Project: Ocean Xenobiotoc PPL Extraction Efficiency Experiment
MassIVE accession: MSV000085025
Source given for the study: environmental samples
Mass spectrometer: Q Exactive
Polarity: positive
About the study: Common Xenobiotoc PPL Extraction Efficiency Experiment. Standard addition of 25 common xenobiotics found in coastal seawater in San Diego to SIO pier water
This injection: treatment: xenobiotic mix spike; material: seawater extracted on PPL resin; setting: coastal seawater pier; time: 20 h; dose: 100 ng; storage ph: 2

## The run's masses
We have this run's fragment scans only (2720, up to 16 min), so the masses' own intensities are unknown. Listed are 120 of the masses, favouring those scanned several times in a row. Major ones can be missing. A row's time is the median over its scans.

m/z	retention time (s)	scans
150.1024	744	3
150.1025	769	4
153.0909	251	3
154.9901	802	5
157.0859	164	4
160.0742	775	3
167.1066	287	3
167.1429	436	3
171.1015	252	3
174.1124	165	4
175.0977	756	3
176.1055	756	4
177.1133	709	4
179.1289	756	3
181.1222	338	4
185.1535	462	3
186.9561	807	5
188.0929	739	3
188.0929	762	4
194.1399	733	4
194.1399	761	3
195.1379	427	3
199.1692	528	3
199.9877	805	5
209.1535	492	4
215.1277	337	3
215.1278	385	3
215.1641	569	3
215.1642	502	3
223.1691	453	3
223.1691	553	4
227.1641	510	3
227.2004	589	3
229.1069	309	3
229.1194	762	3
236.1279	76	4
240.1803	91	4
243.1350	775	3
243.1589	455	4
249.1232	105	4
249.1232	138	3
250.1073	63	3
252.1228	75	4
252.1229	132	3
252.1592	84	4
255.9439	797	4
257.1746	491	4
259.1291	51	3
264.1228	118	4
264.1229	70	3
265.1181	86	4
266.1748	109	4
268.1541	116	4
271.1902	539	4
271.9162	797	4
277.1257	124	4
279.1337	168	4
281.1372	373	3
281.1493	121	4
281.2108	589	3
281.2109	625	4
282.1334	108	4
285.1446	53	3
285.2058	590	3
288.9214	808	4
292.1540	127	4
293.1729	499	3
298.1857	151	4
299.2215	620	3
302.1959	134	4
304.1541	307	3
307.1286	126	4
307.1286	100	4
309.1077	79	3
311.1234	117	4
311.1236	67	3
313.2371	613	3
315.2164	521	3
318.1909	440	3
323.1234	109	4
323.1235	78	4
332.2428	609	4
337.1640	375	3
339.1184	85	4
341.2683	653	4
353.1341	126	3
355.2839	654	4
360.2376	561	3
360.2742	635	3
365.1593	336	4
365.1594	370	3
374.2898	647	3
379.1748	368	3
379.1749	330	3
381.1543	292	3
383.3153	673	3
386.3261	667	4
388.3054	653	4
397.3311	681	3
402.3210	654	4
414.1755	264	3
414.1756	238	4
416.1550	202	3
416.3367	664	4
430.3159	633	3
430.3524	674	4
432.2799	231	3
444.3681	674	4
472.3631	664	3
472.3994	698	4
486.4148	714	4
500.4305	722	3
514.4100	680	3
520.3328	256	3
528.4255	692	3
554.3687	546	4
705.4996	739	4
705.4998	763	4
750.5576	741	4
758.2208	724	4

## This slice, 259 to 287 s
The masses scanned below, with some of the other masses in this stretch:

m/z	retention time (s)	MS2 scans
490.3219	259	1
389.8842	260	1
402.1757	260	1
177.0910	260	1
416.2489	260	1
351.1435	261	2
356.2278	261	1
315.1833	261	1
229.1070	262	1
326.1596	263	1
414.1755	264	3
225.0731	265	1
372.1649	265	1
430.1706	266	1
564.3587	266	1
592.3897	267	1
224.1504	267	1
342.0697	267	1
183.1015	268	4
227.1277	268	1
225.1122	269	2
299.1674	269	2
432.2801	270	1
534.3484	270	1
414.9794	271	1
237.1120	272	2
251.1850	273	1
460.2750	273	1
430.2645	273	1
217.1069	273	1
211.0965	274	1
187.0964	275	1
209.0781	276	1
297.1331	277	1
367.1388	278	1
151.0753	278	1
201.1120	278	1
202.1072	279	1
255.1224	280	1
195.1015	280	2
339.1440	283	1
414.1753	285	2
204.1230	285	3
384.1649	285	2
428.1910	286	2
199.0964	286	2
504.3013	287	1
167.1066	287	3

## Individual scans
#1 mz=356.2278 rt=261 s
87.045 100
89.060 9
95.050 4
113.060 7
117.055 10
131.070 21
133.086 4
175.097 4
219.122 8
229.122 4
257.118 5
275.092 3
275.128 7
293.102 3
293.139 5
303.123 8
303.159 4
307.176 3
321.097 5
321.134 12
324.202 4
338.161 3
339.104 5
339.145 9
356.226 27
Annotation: Ion C15H34NO8+, likely [M+NH4]+ of C15H30O8; structure open.
Assigned peaks: 356.226 precursor | 175.097 C8H15O4+ | 131.070 C6H11O3+ | 117.055 C5H9O3+ | 113.060 C6H9O2+ | 89.060 C4H9O2+ | 87.045 C4H7O2+

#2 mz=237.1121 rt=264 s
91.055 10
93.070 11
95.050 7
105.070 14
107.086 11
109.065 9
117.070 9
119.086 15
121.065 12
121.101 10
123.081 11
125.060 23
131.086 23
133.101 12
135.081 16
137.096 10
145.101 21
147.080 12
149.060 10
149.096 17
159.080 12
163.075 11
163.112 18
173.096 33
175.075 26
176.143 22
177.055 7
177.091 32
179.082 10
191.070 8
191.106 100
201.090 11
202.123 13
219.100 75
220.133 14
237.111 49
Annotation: The ion is C13H17O4+.
Assigned peaks: 237.111 precursor | 191.106 C12H15O2+ | 177.091 C11H13O2+ | 177.055 C10H9O3+ | 175.075 C11H11O2+ | 173.096 C12H13O+ | 163.112 C11H15O+ | 163.075 C10H11O2+ | 159.080 C11H11O+ | 149.096 C10H13O+ | 149.060 C9H9O2+ | 147.080 C10H11O+ | 145.101 C11H13+ | 137.096 C9H13O+ | 135.081 C9H11O+ | 131.086 C10H11+ | 125.060 C7H9O2+ | 121.065 C8H9O+ | 119.086 C9H11+ | 117.070 C9H9+ | 109.065 C7H9O+ | 107.086 C8H11+ | 105.070 C8H9+ | 95.050 C6H7O+ | 93.070 C7H9+ | 91.055 C7H7+

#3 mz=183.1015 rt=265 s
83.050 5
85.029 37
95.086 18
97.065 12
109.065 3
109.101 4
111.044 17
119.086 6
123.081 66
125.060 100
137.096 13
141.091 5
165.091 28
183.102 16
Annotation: The ion is C10H15O3+.
Assigned peaks: 183.102 precursor | 165.091 C10H13O2+ | 141.091 C8H13O2+ | 137.096 C9H13O+ | 125.060 C7H9O2+ | 119.086 C9H11+ | 111.044 C6H7O2+ | 97.065 C6H9O+ | 95.086 C7H11+ | 85.029 C4H5O2+ | 83.050 C5H7O+

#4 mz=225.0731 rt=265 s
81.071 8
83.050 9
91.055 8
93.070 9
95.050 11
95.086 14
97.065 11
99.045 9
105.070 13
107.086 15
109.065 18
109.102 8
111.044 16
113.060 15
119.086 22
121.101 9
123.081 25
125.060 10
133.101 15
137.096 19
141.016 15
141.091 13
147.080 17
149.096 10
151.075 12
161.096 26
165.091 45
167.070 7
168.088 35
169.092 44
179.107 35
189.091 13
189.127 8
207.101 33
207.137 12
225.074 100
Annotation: Best ion formula, uncertain: C9H14NaO5+. The call may need more than this one scan.
Assigned peaks: 225.074 precursor | 167.070 C9H11O3+ | 151.075 C9H11O2+ | 141.091 C8H13O2+ | 141.016 C4H6NaO4+ | 125.060 C7H9O2+ | 113.060 C6H9O2+ | 111.044 C6H7O2+ | 109.065 C7H9O+ | 107.086 C8H11+ | 105.070 C8H9+ | 99.045 C5H7O2+ | 97.065 C6H9O+ | 95.086 C7H11+ | 95.050 C6H7O+ | 93.070 C7H9+ | 91.055 C7H7+ | 83.050 C5H7O+ | 81.071 C6H9+

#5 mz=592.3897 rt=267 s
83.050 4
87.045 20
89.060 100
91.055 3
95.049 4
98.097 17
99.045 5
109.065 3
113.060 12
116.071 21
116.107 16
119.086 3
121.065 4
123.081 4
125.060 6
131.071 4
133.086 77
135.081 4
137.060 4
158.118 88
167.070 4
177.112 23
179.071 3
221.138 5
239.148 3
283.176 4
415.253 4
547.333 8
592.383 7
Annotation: Best ion formula, uncertain: C26H58NO13+. Likely class: Organooxygen compounds. A better scan would help confirm this.
Assigned peaks: 547.333 C24H51O13+ | 221.138 C10H21O5+ | 177.112 C8H17O4+ | 167.070 C9H11O3+ | 158.118 C8H16NO2+ | 131.071 C6H11O3+ | 125.060 C7H9O2+ | 113.060 C6H9O2+ | 99.045 C5H7O2+ | 95.049 C6H7O+ | 89.060 C4H9O2+ | 87.045 C4H7O2+ | 83.050 C5H7O+

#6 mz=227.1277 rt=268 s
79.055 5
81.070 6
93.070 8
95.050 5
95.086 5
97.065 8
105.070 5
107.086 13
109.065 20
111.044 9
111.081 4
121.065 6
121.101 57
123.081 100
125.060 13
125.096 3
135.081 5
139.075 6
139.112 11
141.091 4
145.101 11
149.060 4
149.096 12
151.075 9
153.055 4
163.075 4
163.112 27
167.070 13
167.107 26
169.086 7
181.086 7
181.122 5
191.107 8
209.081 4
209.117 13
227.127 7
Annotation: Ion C12H19O4+, likely [M+H]+ of C12H18O4; structure open.
Assigned peaks: 227.127 precursor | 209.117 C12H17O3+ | 191.107 C12H15O2+ | 181.122 C11H17O2+ | 181.086 C10H13O3+ | 169.086 C9H13O3+ | 167.107 C10H15O2+ | 167.070 C9H11O3+ | 163.112 C11H15O+ | 151.075 C9H11O2+ | 149.096 C10H13O+ | 145.101 C11H13+ | 141.091 C8H13O2+ | 139.112 C9H15O+ | 139.075 C8H11O2+ | 135.081 C9H11O+ | 125.060 C7H9O2+ | 121.065 C8H9O+ | 111.044 C6H7O2+ | 109.065 C7H9O+ | 107.086 C8H11+ | 105.070 C8H9+ | 97.065 C6H9O+ | 95.086 C7H11+ | 95.050 C6H7O+ | 93.070 C7H9+ | 81.070 C6H9+ | 79.055 C6H7+

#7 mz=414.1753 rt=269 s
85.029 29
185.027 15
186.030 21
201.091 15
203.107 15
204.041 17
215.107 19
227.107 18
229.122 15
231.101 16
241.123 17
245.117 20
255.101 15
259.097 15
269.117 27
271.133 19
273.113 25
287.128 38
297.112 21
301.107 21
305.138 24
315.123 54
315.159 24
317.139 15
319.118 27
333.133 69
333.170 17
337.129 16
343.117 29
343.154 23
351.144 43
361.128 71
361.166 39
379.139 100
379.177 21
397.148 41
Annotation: Ion C19H28NO9+, likely [M+NH4]+ of C19H24O9; structure open.
Assigned peaks: 379.139 C19H23O8+ | 351.144 C18H23O7+ | 337.129 C17H21O7+ | 333.133 C18H21O6+ | 319.118 C17H19O6+ | 317.139 C18H21O5+ | 315.123 C18H19O5+ | 305.138 C17H21O5+ | 301.107 C17H17O5+ | 297.112 C18H17O4+ | 287.128 C17H19O4+ | 273.113 C16H17O4+ | 271.133 C17H19O3+ | 269.117 C17H17O3+ | 255.101 C16H15O3+ | 245.117 C15H17O3+ | 241.123 C16H17O2+ | 231.101 C14H15O3+ | 229.122 C15H17O2+ | 227.107 C15H15O2+ | 215.107 C14H15O2+ | 203.107 C13H15O2+ | 201.091 C13H13O2+ | 85.029 C4H5O2+

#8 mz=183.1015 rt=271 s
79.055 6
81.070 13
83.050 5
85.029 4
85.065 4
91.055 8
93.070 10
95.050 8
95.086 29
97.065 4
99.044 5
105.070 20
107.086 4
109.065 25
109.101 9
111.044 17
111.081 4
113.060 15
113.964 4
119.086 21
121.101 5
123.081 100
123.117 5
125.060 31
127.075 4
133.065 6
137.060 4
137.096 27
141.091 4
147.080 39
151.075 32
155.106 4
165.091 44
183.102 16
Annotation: Ion C10H15O3+, likely [M+H]+ of C10H14O3; structure open.
Assigned peaks: 183.102 precursor | 165.091 C10H13O2+ | 151.075 C9H11O2+ | 147.080 C10H11O+ | 141.091 C8H13O2+ | 137.096 C9H13O+ | 133.065 C9H9O+ | 127.075 C7H11O2+ | 125.060 C7H9O2+ | 119.086 C9H11+ | 113.060 C6H9O2+ | 111.044 C6H7O2+ | 109.101 C8H13+ | 109.065 C7H9O+ | 107.086 C8H11+ | 105.070 C8H9+ | 99.044 C5H7O2+ | 95.086 C7H11+ | 95.050 C6H7O+ | 93.070 C7H9+ | 91.055 C7H7+ | 85.065 C5H9O+ | 85.029 C4H5O2+ | 83.050 C5H7O+ | 81.070 C6H9+ | 79.055 C6H7+

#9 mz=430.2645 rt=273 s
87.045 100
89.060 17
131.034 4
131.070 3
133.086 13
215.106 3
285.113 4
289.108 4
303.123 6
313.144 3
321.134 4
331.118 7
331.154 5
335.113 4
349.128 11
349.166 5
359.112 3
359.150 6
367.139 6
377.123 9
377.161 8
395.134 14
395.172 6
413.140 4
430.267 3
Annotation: Ion C18H40NO10+, likely [M+NH4]+ of C18H36O10; structure open. A better scan would help confirm this.
Chance of each structure for C18H36O10 [M+NH4]+: CC(=O)OCCOCCOCCOCCOCCOCCOCCOCCO (in silico) (0.09) | COC(=O)CCOCCOCCOCCOCCOCCOCCOCCO (0.03) | OCCOCCOCCOCCOC=COCCOCCOCCOCCO (in silico) (0.03) | not listed (0.85)
Assigned peaks: 430.267 precursor | 89.060 C4H9O2+ | 87.045 C4H7O2+

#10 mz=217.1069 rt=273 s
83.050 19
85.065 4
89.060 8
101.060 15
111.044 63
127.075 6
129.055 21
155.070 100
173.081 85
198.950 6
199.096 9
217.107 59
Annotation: Tentatively Lactone G (AA-DEG), O=C1CCCCC(=O)OCCOCCO1 (C10H16O5, [M+H]+).
Chance of each structure for C10H16O5 [M+H]+: Lactone G (AA-DEG), O=C1CCCCC(=O)OCCOCCO1 (0.62) | not listed (0.38)
Assigned peaks: 217.107 precursor | 199.096 C10H15O4+ | 173.081 C8H13O4+ | 155.070 C8H11O3+ | 129.055 C6H9O3+ | 127.075 C7H11O2+ | 111.044 C6H7O2+ | 101.060 C5H9O2+ | 89.060 C4H9O2+ | 83.050 C5H7O+

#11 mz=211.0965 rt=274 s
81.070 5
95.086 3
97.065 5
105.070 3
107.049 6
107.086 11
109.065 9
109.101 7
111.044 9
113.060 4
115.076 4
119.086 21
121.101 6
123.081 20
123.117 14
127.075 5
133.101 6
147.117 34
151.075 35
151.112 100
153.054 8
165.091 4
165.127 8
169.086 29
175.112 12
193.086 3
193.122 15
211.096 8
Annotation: The ion is C11H15O4+.
Assigned peaks: 211.096 precursor | 169.086 C9H13O3+ | 165.091 C10H13O2+ | 153.054 C8H9O3+ | 151.075 C9H11O2+ | 127.075 C7H11O2+ | 123.117 C9H15+ | 119.086 C9H11+ | 115.076 C6H11O2+ | 111.044 C6H7O2+ | 109.101 C8H13+ | 109.065 C7H9O+ | 107.086 C8H11+ | 107.049 C7H7O+ | 97.065 C6H9O+ | 81.070 C6H9+

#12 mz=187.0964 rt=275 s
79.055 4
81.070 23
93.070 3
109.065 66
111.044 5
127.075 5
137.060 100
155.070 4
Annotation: Ion C9H15O4+, likely [M+H]+ of C9H14O4; structure open.
Assigned peaks: 155.070 C8H11O3+ | 137.060 C8H9O2+ | 127.075 C7H11O2+ | 111.044 C6H7O2+ | 109.065 C7H9O+ | 81.070 C6H9+ | 79.055 C6H7+

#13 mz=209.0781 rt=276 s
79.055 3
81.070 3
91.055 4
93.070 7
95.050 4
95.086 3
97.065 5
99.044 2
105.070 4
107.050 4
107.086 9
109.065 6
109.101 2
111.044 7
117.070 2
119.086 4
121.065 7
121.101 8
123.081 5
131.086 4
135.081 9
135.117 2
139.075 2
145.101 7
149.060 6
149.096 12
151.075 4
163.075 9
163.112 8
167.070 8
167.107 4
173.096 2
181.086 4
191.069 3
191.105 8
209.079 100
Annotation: Elutes with scan 12, and together they fit one molecule, C9H14O4, as [M+H]+ there and [M+Na]+ here. So this ion is probably C9H14NaO4+.
Assigned peaks: 209.079 precursor | 191.069 C9H12NaO3+ | 167.070 C9H11O3+ | 151.075 C9H11O2+ | 149.060 C9H9O2+ | 139.075 C8H11O2+ | 135.081 C9H11O+ | 121.065 C8H9O+ | 117.070 C9H9+ | 111.044 C6H7O2+ | 109.065 C7H9O+ | 107.086 C8H11+ | 107.050 C7H7O+ | 105.070 C8H9+ | 99.044 C5H7O2+ | 97.065 C6H9O+ | 95.086 C7H11+ | 95.050 C6H7O+ | 93.070 C7H9+ | 91.055 C7H7+ | 81.070 C6H9+ | 79.055 C6H7+

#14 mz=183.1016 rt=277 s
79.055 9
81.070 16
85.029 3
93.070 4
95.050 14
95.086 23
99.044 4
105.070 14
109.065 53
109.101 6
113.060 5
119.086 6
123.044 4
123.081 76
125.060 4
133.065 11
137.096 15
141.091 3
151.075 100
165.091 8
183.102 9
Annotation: The ion is C10H15O3+.
Assigned peaks: 183.102 precursor | 165.091 C10H13O2+ | 151.075 C9H11O2+ | 137.096 C9H13O+ | 133.065 C9H9O+ | 119.086 C9H11+ | 113.060 C6H9O2+ | 109.101 C8H13+ | 109.065 C7H9O+ | 105.070 C8H9+ | 95.086 C7H11+ | 95.050 C6H7O+ | 81.070 C6H9+ | 79.055 C6H7+

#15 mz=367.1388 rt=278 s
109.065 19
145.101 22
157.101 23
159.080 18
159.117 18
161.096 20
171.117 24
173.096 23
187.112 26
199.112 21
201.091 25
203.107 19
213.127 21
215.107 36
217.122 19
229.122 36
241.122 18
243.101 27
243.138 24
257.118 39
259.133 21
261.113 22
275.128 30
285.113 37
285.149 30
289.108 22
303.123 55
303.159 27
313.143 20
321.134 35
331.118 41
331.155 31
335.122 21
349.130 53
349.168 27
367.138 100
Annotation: Ion C18H23O8+, likely [M+H]+ of C18H22O8; structure open.
Assigned peaks: 367.138 precursor | 349.130 C18H21O7+ | 331.118 C18H19O6+ | 321.134 C17H21O6+ | 303.123 C17H19O5+ | 289.108 C16H17O5+ | 285.113 C17H17O4+ | 275.128 C16H19O4+ | 261.113 C15H17O4+ | 259.133 C16H19O3+ | 257.118 C16H17O3+ | 243.138 C16H19O2+ | 241.122 C16H17O2+ | 229.122 C15H17O2+ | 215.107 C14H15O2+ | 213.127 C15H17O+ | 203.107 C13H15O2+ | 201.091 C13H13O2+ | 199.112 C14H15O+ | 187.112 C13H15O+ | 173.096 C12H13O+ | 171.117 C13H15+ | 161.096 C11H13O+ | 159.117 C12H15+ | 159.080 C11H11O+ | 157.101 C12H13+ | 145.101 C11H13+ | 109.065 C7H9O+

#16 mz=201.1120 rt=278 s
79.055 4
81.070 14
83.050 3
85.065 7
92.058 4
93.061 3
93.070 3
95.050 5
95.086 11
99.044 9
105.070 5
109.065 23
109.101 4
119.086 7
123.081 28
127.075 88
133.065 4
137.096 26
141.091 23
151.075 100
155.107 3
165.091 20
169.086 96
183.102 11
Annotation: Ion C10H17O4+, likely [M+H]+ of C10H16O4; structure open.
Assigned peaks: 183.102 C10H15O3+ | 169.086 C9H13O3+ | 165.091 C10H13O2+ | 151.075 C9H11O2+ | 141.091 C8H13O2+ | 137.096 C9H13O+ | 133.065 C9H9O+ | 127.075 C7H11O2+ | 119.086 C9H11+ | 109.065 C7H9O+ | 105.070 C8H9+ | 99.044 C5H7O2+ | 95.086 C7H11+ | 95.050 C6H7O+ | 85.065 C5H9O+ | 81.070 C6H9+

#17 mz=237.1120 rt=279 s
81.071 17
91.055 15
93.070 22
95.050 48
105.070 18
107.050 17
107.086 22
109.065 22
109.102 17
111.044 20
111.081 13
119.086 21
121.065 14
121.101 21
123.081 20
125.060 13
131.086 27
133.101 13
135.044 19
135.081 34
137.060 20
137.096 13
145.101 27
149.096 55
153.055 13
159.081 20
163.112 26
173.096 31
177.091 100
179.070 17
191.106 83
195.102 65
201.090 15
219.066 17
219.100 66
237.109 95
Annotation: Neutral losses: C2H2O to 195.102, CH2O2 to 191.106, C2H4O2 to 177.091, CH2O2 + H2O to 173.096. Fragments with one fitting formula: 173.096 C12H13O+, 163.112 C11H15O+, 153.055 C8H9O3+, 149.096 C10H13O+, 145.101 C11H13+, 137.096 C9H13O+, 135.081 C9H11O+, 131.086 C10H11+, 125.060 C7H9O2+, 121.065 C8H9O+, 119.086 C9H11+, 111.081 C7H11O+, 111.044 C6H7O2+, 109.102 C8H13+, 109.065 C7H9O+, 107.086 C8H11+, 107.050 C7H7O+, 105.070 C8H9+, 95.050 C6H7O+, 93.070 C7H9+, 91.055 C7H7+, 81.071 C6H9+.

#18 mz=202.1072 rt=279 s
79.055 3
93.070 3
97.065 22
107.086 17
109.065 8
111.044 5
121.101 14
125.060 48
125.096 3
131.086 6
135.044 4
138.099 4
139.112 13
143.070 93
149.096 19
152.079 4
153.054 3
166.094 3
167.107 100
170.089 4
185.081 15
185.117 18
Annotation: Best ion formula, uncertain: C9H16NO4+.
Assigned peaks: 185.081 C9H13O4+ | 143.070 C7H11O3+ | 125.060 C7H9O2+ | 111.044 C6H7O2+ | 109.065 C7H9O+ | 107.086 C8H11+ | 97.065 C6H9O+

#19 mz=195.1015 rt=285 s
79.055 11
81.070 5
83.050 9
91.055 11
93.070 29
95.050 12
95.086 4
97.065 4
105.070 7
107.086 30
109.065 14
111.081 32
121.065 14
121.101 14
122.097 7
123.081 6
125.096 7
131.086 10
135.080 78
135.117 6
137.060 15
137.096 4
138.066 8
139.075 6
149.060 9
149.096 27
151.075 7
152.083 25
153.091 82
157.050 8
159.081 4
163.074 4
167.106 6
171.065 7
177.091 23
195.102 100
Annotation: The ion is C11H15O3+.
Assigned peaks: 195.102 precursor | 177.091 C11H13O2+ | 167.106 C10H15O2+ | 159.081 C11H11O+ | 153.091 C9H13O2+ | 152.083 C9H12O2+• | 151.075 C9H11O2+ | 149.096 C10H13O+ | 149.060 C9H9O2+ | 139.075 C8H11O2+ | 137.096 C9H13O+ | 137.060 C8H9O2+ | 135.080 C9H11O+ | 131.086 C10H11+ | 125.096 C8H13O+ | 121.065 C8H9O+ | 111.081 C7H11O+ | 109.065 C7H9O+ | 107.086 C8H11+ | 105.070 C8H9+ | 97.065 C6H9O+ | 95.086 C7H11+ | 95.050 C6H7O+ | 93.070 C7H9+ | 91.055 C7H7+ | 83.050 C5H7O+ | 81.070 C6H9+ | 79.055 C6H7+

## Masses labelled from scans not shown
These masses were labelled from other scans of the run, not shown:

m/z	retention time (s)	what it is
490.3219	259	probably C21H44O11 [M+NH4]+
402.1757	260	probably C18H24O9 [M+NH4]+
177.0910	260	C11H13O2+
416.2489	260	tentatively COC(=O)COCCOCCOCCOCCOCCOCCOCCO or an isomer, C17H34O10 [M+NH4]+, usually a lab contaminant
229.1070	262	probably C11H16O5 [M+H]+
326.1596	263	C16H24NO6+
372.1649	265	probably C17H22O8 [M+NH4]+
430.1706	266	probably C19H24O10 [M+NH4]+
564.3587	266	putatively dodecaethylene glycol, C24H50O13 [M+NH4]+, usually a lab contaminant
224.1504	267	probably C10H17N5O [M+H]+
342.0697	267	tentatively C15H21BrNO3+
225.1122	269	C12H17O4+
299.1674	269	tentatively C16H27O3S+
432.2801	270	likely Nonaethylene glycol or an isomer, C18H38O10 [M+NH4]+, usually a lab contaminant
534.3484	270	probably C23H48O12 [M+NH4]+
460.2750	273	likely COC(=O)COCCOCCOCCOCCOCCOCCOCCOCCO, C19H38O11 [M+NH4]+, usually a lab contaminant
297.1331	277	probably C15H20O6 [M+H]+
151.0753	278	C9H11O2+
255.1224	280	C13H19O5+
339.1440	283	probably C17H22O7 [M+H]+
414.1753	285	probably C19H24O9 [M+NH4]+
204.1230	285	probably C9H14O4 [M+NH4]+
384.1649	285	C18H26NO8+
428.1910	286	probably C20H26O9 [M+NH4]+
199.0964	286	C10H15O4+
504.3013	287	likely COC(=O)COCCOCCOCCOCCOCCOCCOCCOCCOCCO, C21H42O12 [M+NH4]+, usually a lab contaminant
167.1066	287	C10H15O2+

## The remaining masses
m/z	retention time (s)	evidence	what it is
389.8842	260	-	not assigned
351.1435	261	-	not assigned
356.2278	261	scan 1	probably C15H30O8 [M+NH4]+
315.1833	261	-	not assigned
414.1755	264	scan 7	probably C19H24O9 [M+NH4]+
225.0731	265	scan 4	tentatively C9H14NaO5+
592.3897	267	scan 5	tentatively C26H58NO13+, in a PEG-type series, so probably a contaminant
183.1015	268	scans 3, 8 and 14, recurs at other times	probably C10H14O3 [M+H]+ (perhaps background, or a peak's tail)
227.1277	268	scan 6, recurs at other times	probably C12H18O4 [M+H]+ (perhaps background, or a peak's tail)
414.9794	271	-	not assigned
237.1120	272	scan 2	C13H17O4+
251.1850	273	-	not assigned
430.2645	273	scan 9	probably C18H36O10 [M+NH4]+
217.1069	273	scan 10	tentatively Lactone G (AA-DEG), C10H16O5 [M+H]+, usually a lab contaminant
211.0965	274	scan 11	C11H15O4+
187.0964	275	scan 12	probably C9H14O4 [M+H]+
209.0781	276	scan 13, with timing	probably [M+Na]+ of the molecule that gives 187.0964 (C9H14O4)
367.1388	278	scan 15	probably C18H22O8 [M+H]+
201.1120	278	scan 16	probably C10H16O4 [M+H]+
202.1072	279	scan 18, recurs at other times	tentatively C9H16NO4+ (perhaps background, or a peak's tail)
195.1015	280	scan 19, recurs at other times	C11H15O3+ (perhaps background, or a peak's tail)

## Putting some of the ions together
- At 275 s, 2 masses probably come from one molecule, C9H14O4: 187.0964 [M+H]+ and 209.0781 [M+Na]+.